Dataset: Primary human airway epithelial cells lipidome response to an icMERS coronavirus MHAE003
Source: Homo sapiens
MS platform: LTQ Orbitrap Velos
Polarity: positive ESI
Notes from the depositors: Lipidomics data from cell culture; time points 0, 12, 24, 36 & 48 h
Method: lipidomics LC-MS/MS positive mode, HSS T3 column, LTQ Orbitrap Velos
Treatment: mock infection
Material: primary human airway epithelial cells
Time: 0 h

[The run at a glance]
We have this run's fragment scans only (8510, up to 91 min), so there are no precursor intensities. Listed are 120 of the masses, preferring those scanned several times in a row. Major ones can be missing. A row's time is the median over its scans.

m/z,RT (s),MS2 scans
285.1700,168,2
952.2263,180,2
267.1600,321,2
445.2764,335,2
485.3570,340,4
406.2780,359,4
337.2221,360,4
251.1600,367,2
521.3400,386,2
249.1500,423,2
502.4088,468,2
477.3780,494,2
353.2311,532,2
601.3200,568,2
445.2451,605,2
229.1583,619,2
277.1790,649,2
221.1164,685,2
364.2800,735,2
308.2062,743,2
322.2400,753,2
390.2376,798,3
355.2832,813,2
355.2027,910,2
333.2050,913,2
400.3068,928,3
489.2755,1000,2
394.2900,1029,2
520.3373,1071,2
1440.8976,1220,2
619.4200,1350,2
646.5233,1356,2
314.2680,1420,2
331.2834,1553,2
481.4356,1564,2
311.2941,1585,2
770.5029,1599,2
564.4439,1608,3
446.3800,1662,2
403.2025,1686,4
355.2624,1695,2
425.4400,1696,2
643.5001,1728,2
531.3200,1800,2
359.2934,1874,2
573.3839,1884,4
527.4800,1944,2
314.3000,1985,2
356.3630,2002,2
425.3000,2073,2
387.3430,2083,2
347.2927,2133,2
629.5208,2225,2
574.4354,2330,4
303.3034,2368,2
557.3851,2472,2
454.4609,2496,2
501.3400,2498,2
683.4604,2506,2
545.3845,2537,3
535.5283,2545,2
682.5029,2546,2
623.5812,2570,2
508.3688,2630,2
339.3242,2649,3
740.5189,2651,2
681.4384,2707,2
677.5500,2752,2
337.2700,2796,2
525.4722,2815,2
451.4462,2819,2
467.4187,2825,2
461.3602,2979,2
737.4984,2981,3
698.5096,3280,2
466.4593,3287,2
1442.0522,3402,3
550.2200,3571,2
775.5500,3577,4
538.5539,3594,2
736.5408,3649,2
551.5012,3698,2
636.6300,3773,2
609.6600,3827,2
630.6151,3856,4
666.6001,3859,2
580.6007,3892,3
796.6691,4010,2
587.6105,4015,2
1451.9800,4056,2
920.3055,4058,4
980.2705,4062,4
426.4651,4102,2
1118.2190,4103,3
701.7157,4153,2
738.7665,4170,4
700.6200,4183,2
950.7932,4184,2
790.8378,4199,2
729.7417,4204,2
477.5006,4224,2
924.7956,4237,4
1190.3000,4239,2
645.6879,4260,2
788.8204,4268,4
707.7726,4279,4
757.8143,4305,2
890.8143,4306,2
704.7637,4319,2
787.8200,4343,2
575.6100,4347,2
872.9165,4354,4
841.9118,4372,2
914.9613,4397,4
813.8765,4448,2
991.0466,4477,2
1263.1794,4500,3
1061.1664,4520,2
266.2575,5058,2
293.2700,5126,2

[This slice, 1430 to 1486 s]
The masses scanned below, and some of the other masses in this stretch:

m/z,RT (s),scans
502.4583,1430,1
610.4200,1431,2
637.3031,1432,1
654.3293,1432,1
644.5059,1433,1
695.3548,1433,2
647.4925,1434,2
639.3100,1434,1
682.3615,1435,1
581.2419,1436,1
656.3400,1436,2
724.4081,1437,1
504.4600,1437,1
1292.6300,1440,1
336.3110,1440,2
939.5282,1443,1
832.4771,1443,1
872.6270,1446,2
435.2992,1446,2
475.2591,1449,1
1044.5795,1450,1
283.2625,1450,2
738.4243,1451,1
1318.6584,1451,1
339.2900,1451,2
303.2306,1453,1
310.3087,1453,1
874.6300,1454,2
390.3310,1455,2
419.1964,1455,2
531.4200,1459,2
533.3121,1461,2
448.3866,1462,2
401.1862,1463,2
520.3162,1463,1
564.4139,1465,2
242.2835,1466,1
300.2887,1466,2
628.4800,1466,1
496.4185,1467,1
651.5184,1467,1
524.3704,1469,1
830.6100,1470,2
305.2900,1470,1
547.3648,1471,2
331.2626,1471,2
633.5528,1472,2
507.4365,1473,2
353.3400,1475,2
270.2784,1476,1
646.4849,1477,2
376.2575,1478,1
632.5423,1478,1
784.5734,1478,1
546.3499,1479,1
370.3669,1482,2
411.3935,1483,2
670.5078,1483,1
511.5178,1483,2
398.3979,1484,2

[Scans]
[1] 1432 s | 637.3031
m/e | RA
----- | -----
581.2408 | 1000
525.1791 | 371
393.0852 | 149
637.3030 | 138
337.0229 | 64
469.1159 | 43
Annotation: Best ion formula, uncertain: C33H51O8P2+. Another ion of the same compound would help confirm this.
Peaks: 393.0852: C15H23O8P2+; 469.1159: C21H27O8P2+; 525.1791: C25H35O8P2+; 581.2408: C29H43O8P2+; 637.3030: C33H51O8P2+ (precursor)

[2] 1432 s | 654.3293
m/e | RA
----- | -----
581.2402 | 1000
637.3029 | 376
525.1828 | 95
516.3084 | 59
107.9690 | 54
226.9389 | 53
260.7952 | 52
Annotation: Best ion formula, uncertain: C33H54NO8P2+.
Chance of each structure for C33H50O8P2 [M+NH4]+: CC(C)(C)c1ccc(OP2(=O)OCC3(CO2)COP(=O)(Oc2ccc(C(C)(C)C)cc2C(C)(C)C)OC3)c(C(C)(C)C)c1: 33%; something else: 67%
Peaks: 525.1828: C25H35O8P2+; 581.2402: C29H43O8P2+; 637.3029: C33H51O8P2+

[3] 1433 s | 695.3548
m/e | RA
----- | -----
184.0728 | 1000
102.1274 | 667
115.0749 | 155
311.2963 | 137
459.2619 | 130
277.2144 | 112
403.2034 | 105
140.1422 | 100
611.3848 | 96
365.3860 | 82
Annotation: Best ion formula, uncertain: C35H57N2O8P2+. Another ion of the same compound would help confirm this.
Peaks: 102.1274: C6H16N+; 115.0749: C6H11O2+; 140.1422: C9H18N+; 184.0728: C5H15NO4P+; 277.2144: C18H29O2+; 365.3860: C24H49N2+

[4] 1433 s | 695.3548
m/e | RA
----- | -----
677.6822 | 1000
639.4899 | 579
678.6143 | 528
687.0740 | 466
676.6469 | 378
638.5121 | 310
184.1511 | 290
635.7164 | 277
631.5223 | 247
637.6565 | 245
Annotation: Best ion formula, uncertain: C35H57N2O8P2+. Another ion of the same compound would help confirm this. Much of the strong signal is not assigned to this ion.

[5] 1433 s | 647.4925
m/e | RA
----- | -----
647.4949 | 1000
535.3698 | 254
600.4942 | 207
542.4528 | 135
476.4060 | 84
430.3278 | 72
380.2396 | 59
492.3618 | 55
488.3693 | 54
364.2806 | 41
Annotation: [M+Na]+ of C36H68N2O6; a weak lead is CCCCCCCCON1C(C)(C)CC(OC(=O)CCCCCCCCC(=O)OC2CC(C)(C)N(O)C(C)(C)C2)CC1(C)C or something close to it.
Peaks: 364.2806: C20H39NNaO3+; 430.3278: C25H45NNaO3+; 488.3693: C28H51NNaO4+; 492.3618: C27H51NNaO5+; 535.3698: C28H52N2NaO6+; 647.4949: C36H68N2NaO6+ (precursor)

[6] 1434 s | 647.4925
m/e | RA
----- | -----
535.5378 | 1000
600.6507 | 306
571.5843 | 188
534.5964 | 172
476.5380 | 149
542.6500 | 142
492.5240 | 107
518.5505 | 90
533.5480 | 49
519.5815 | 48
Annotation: Best ion formula, uncertain: C36H68N2NaO6+. A better scan would help confirm this. Much of the strong signal is not assigned to this ion.

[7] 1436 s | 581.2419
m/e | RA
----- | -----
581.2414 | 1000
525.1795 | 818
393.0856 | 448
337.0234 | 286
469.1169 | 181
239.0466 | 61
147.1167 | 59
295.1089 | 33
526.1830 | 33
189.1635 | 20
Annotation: Precursor loses C4H8 to 525.1795. Small ions: 147.1167 C11H15+. No formula scored well. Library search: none.

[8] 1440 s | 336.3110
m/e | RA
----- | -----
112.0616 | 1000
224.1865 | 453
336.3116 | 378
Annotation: [M+H]+ of C19H37N5; best candidate, uncertain: CC(C)(C)CC(C)(C)Nc1ncnc(NC(C)(C)CC(C)(C)C)n1. Likely class: Triazines.
Chance of each structure for C19H37N5 [M+H]+: CC(C)(C)CC(C)(C)Nc1ncnc(NC(C)(C)CC(C)(C)C)n1: 51%; 2-N,4-N-bis(2-ethylhexyl)-1,3,5-triazine-2,4-diamine, CCCCC(CC)CNc1ncnc(NCC(CC)CCCC)n1: 6%; CCC(C)(C)C(C)(C)Nc1ncnc(NC(C)(C)C(C)(C)CC)n1: 3%; something else: 40%
Peaks: 224.1865: C11H22N5+; 336.3116: C19H38N5+ (precursor)

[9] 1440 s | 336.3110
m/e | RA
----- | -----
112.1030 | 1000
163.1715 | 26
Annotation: Composition C19H38N5+; not identified further. A better scan would help confirm this. Much of the strong signal is not assigned to this ion.

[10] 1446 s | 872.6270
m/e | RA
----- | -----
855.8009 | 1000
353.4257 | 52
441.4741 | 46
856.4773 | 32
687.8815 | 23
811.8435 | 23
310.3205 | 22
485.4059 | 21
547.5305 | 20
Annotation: Composition C44H90NO15+; not identified further. A better scan would help confirm this. Much of the strong signal is not assigned to this ion.

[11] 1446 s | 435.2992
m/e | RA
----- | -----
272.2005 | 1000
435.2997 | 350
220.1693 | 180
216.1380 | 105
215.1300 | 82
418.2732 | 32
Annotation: Likely formula C28H38N2O2 ([M+H]+, ion C28H39N2O2+).
Peaks: 216.1380: C14H18NO+; 220.1693: C14H22NO+; 272.2005: C18H26NO+; 435.2997: C28H39N2O2+ (precursor)

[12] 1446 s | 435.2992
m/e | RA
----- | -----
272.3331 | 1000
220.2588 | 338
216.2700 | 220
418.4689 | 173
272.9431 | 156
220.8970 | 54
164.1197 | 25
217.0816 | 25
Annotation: Composition C28H39N2O2+; not identified further. A better scan would help confirm this. Much of the strong signal is not assigned to this ion.

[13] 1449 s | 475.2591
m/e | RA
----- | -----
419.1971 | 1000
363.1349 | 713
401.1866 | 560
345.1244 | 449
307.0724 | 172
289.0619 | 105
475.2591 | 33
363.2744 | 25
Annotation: Precursor loses C4H8 to 419.1971. Formula candidates: C27H40O5P+ 0.45; C29H35N2O4+ 0.14. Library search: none.

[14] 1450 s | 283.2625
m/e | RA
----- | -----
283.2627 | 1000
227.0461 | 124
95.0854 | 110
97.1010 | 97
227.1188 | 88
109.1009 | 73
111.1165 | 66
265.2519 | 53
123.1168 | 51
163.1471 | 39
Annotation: Likely formula C18H34O2 ([M+H]+, ion C18H35O2+).
Peaks: 95.0854: C7H11+; 97.1010: C7H13+; 109.1009: C8H13+; 111.1165: C8H15+; 123.1168: C9H15+; 265.2519: C18H33O+; 283.2627: C18H35O2+ (precursor)

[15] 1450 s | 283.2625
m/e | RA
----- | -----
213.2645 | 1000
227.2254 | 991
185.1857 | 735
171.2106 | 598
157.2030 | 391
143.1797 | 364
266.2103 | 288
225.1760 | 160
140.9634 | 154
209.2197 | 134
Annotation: Best ion formula, uncertain: C18H35O2+. Much of the strong signal is not assigned to this ion.

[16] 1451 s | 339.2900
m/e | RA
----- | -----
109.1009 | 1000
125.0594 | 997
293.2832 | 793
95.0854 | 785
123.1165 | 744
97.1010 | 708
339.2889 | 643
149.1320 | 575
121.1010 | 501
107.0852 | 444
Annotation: Likely formula C21H38O3 ([M+H]+, ion C21H39O3+).
Peaks: 95.0854: C7H11+; 97.1010: C7H13+; 107.0852: C8H11+; 109.1009: C8H13+; 121.1010: C9H13+; 123.1165: C9H15+; 125.0594: C7H9O2+; 149.1320: C11H17+; 293.2832: C20H37O+; 339.2889: C21H39O3+ (precursor)

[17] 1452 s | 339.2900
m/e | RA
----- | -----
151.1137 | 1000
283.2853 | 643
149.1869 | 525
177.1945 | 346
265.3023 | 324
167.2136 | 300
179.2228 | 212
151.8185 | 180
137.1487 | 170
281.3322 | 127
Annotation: Composition C21H39O3+; not identified further. A better scan would help confirm this. Much of the strong signal is not assigned to this ion.

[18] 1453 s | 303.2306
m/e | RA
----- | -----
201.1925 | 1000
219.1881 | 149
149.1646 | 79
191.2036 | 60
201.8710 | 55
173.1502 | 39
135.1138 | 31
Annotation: Best ion formula, uncertain: C20H31O2+. A better scan would help confirm this. Much of the strong signal is not assigned to this ion.

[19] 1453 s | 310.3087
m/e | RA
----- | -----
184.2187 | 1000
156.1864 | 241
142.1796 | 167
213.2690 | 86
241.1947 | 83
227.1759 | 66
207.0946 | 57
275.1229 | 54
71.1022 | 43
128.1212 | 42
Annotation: Best ion formula, uncertain: C20H40NO+.

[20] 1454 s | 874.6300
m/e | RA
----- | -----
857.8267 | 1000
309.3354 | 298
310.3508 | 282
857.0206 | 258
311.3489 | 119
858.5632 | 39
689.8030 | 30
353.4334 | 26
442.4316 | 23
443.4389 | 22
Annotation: Best ion formula, uncertain: C51H89NO8P+. Much of the strong signal is not assigned to this ion.

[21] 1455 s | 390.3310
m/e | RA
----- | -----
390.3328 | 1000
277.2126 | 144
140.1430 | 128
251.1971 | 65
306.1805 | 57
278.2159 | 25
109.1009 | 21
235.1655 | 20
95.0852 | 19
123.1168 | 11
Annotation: Formula candidates: C20H44N3O4+ 0.71. If right, neutral C20H43N3O4, [M+H]+. Under C20H44N3O4+: assigned ions: 277.2126 C13H29N2O4+, 251.1971 C11H27N2O4+, 235.1655 C10H23N2O4+, 140.1430 C9H18N+, 123.1168 C9H15+, 109.1009 C8H13+, 95.0852 C7H11+. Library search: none.

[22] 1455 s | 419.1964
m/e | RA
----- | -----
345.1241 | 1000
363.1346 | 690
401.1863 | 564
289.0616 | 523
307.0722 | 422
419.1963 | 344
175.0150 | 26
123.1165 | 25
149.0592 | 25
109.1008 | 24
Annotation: Best ion formula, uncertain: C23H32O5P+.
Peaks: 289.0616: C15H14O4P+; 307.0722: C15H16O5P+; 345.1241: C19H22O4P+; 363.1346: C19H24O5P+; 401.1863: C23H30O4P+; 419.1963: C23H32O5P+ (precursor)

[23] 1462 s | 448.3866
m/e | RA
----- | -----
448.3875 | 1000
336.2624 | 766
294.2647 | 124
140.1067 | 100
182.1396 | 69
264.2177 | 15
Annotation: Formula candidates: C27H50N3O2+ 0.44. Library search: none.

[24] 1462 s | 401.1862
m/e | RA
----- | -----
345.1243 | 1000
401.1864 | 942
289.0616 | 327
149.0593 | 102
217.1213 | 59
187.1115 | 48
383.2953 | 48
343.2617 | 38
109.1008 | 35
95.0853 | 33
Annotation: Precursor loses C4H8 to 345.1243. Formula candidates: C23H30O4P+ 0.15. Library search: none.

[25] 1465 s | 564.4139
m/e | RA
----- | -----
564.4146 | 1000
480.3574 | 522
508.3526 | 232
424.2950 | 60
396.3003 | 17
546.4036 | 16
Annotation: Best ion formula, uncertain: C35H54N3O3+.
Peaks: 424.2950: C26H38N3O2+; 480.3574: C30H46N3O2+; 508.3526: C31H46N3O3+; 564.4146: C35H54N3O3+ (precursor)

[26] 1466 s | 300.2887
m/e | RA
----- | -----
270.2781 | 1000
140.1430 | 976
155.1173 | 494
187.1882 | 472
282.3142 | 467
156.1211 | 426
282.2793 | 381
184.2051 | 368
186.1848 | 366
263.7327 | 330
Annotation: Likely formula C18H37NO2 ([M+H]+, ion C18H38NO2+).

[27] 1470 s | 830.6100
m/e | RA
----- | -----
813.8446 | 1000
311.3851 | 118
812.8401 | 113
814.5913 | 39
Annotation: Best ion formula, uncertain: C42H86NO14+. The selected precursor is its M+2 isotope peak.

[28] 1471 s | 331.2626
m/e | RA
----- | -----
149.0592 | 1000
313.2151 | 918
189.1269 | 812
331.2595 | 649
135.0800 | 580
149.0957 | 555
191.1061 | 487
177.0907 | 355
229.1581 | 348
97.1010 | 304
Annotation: Small ions: 97.1010 C7H13+. No formula scored well. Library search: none.

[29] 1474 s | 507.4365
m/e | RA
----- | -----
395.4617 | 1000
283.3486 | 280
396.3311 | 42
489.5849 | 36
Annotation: Best ion formula, uncertain: C30H60NaO4+.
Peaks: 395.4617: C28H59+

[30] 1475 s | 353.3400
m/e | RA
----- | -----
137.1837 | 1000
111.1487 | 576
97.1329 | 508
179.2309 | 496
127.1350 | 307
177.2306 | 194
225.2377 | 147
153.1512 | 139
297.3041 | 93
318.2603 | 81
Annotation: Composition C23H45O2+; not identified further. A better scan would help confirm this. Much of the strong signal is not assigned to this ion.

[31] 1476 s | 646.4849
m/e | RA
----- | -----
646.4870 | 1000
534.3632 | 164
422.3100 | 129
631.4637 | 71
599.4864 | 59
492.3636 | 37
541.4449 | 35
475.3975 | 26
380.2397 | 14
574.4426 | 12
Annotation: Formula candidates: C35H68NO9+ 0.24. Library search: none.

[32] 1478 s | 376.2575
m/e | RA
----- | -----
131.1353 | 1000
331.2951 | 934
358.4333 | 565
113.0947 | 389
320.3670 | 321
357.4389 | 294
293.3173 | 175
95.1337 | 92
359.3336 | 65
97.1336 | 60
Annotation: Best ion formula, uncertain: C21H34N3O3+. A better scan would help confirm this.

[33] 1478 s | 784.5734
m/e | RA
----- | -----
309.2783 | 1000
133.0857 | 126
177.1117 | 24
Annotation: Likely formula C40H78O13 ([M+NH4]+, ion C40H82NO13+).
Chance of each structure for C40H78O13 [M+NH4]+: CCCCCCCCC=CCCCCCCCC(=O)OCCOCCOCCOCCOCCOCCOCCOCCOCCOCCOCCO (in silico): 18%; something else: 82%
Peaks: 133.0857: C6H13O3+; 309.2783: C20H37O2+

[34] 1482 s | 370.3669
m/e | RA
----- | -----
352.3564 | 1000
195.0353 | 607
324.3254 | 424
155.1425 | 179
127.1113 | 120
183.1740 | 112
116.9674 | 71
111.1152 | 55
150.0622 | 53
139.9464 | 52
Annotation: Best ion formula, uncertain: C23H48NO2+.
Peaks: 127.1113: C8H15O+; 155.1425: C10H19O+; 183.1740: C12H23O+; 324.3254: C21H42NO+; 352.3564: C23H46NO+

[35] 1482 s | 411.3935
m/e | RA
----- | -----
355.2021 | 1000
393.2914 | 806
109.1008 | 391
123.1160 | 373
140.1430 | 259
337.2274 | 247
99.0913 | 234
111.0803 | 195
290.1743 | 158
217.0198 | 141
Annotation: Small ions: 140.1430 C9H18N+, 123.1160 C9H15+, 109.1008 C8H13+, 99.0913 C5H11N2+. No formula scored well. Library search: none.

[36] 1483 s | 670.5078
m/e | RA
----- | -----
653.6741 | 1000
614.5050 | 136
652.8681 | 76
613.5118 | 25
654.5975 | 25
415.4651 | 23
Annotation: Reads as inorganic or metal-containing ion. A better scan would help confirm this.

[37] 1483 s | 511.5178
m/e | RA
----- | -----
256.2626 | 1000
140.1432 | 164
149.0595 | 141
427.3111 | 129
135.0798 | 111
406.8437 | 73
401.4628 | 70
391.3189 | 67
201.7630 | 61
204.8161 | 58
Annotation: Best ion formula, uncertain: C32H67N2O2+.
Peaks: 135.0798: C9H11O+; 140.1432: C9H18N+; 256.2626: C16H34NO+

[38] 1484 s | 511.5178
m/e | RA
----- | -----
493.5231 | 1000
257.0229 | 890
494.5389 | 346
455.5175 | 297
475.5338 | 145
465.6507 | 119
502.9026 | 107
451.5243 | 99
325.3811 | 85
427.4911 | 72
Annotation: Best ion formula, uncertain: C32H67N2O2+. A better scan would help confirm this. Much of the strong signal is not assigned to this ion.

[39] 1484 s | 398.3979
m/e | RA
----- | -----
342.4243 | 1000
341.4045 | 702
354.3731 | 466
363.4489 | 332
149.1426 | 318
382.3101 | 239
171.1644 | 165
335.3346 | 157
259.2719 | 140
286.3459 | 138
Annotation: Best ion formula, uncertain: C25H52NO2+. Much of the strong signal is not assigned to this ion.

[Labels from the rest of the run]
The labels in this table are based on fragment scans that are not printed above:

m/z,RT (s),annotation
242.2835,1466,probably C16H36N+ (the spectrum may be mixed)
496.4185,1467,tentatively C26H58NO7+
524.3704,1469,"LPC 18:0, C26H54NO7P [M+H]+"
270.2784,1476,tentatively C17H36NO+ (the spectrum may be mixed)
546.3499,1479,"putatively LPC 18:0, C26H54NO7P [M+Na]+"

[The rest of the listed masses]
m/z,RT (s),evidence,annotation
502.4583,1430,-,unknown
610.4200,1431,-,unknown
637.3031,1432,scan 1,tentatively C33H51O8P2+
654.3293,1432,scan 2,tentatively C33H54NO8P2+
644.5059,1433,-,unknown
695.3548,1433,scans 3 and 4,tentatively C35H57N2O8P2+
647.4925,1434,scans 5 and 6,"tentatively CCCCCCCCON1C(C)(C)CC(OC(=O)CCCCCCCCC(=O)OC2CC(C)(C)N(O)C(C)(C)C2)CC1(C)C or an isomer, C36H68N2O6 [M+Na]+"
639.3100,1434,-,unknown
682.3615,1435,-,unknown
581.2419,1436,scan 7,unknown
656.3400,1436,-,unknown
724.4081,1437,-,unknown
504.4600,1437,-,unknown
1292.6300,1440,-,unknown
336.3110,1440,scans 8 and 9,"tentatively CC(C)(C)CC(C)(C)Nc1ncnc(NC(C)(C)CC(C)(C)C)n1, C19H37N5 [M+H]+, usually a lab contaminant"
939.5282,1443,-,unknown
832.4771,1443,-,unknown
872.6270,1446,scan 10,probably C44H90NO15+ (the spectrum may be mixed)
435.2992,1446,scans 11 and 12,probably C28H38N2O2 [M+H]+
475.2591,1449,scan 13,unknown
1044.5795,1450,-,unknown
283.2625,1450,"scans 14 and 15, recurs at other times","probably C18H34O2 [M+H]+ (perhaps background, or a peak's tail)"
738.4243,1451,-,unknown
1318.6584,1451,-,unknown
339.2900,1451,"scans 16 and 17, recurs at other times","probably C21H38O3 [M+H]+ (perhaps background, or a peak's tail)"
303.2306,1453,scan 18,tentatively C20H31O2+ (the spectrum may be mixed)
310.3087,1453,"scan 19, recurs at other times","tentatively C20H40NO+ (perhaps background, or a peak's tail)"
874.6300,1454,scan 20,tentatively C51H89NO8P+ (the spectrum may be mixed)
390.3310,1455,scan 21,unknown
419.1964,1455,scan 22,tentatively C23H32O5P+
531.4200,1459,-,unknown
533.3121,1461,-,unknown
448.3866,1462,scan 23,unknown
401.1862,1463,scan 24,unknown
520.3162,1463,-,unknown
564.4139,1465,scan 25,tentatively C35H54N3O3+
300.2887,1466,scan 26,probably C18H37NO2 [M+H]+
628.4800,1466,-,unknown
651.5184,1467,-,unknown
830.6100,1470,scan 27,perhaps an isotope peak of C42H86NO14+
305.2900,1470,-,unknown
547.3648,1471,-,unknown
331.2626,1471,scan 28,unknown
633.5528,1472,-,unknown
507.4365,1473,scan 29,tentatively C30H60NaO4+
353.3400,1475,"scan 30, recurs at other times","probably C23H45O2+ (the spectrum may be mixed) (perhaps background, or a peak's tail)"
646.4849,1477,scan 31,unknown
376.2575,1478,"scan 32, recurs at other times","tentatively C21H34N3O3+ (perhaps background, or a peak's tail)"
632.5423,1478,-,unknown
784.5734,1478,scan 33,probably C40H78O13 [M+NH4]+
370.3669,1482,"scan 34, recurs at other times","tentatively C23H48NO2+ (perhaps background, or a peak's tail)"
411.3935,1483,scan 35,unknown
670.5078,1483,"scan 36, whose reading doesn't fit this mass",unknown
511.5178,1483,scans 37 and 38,tentatively C32H67N2O2+
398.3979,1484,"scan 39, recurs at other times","tentatively C25H52NO2+ (the spectrum may be mixed) (perhaps background, or a peak's tail)"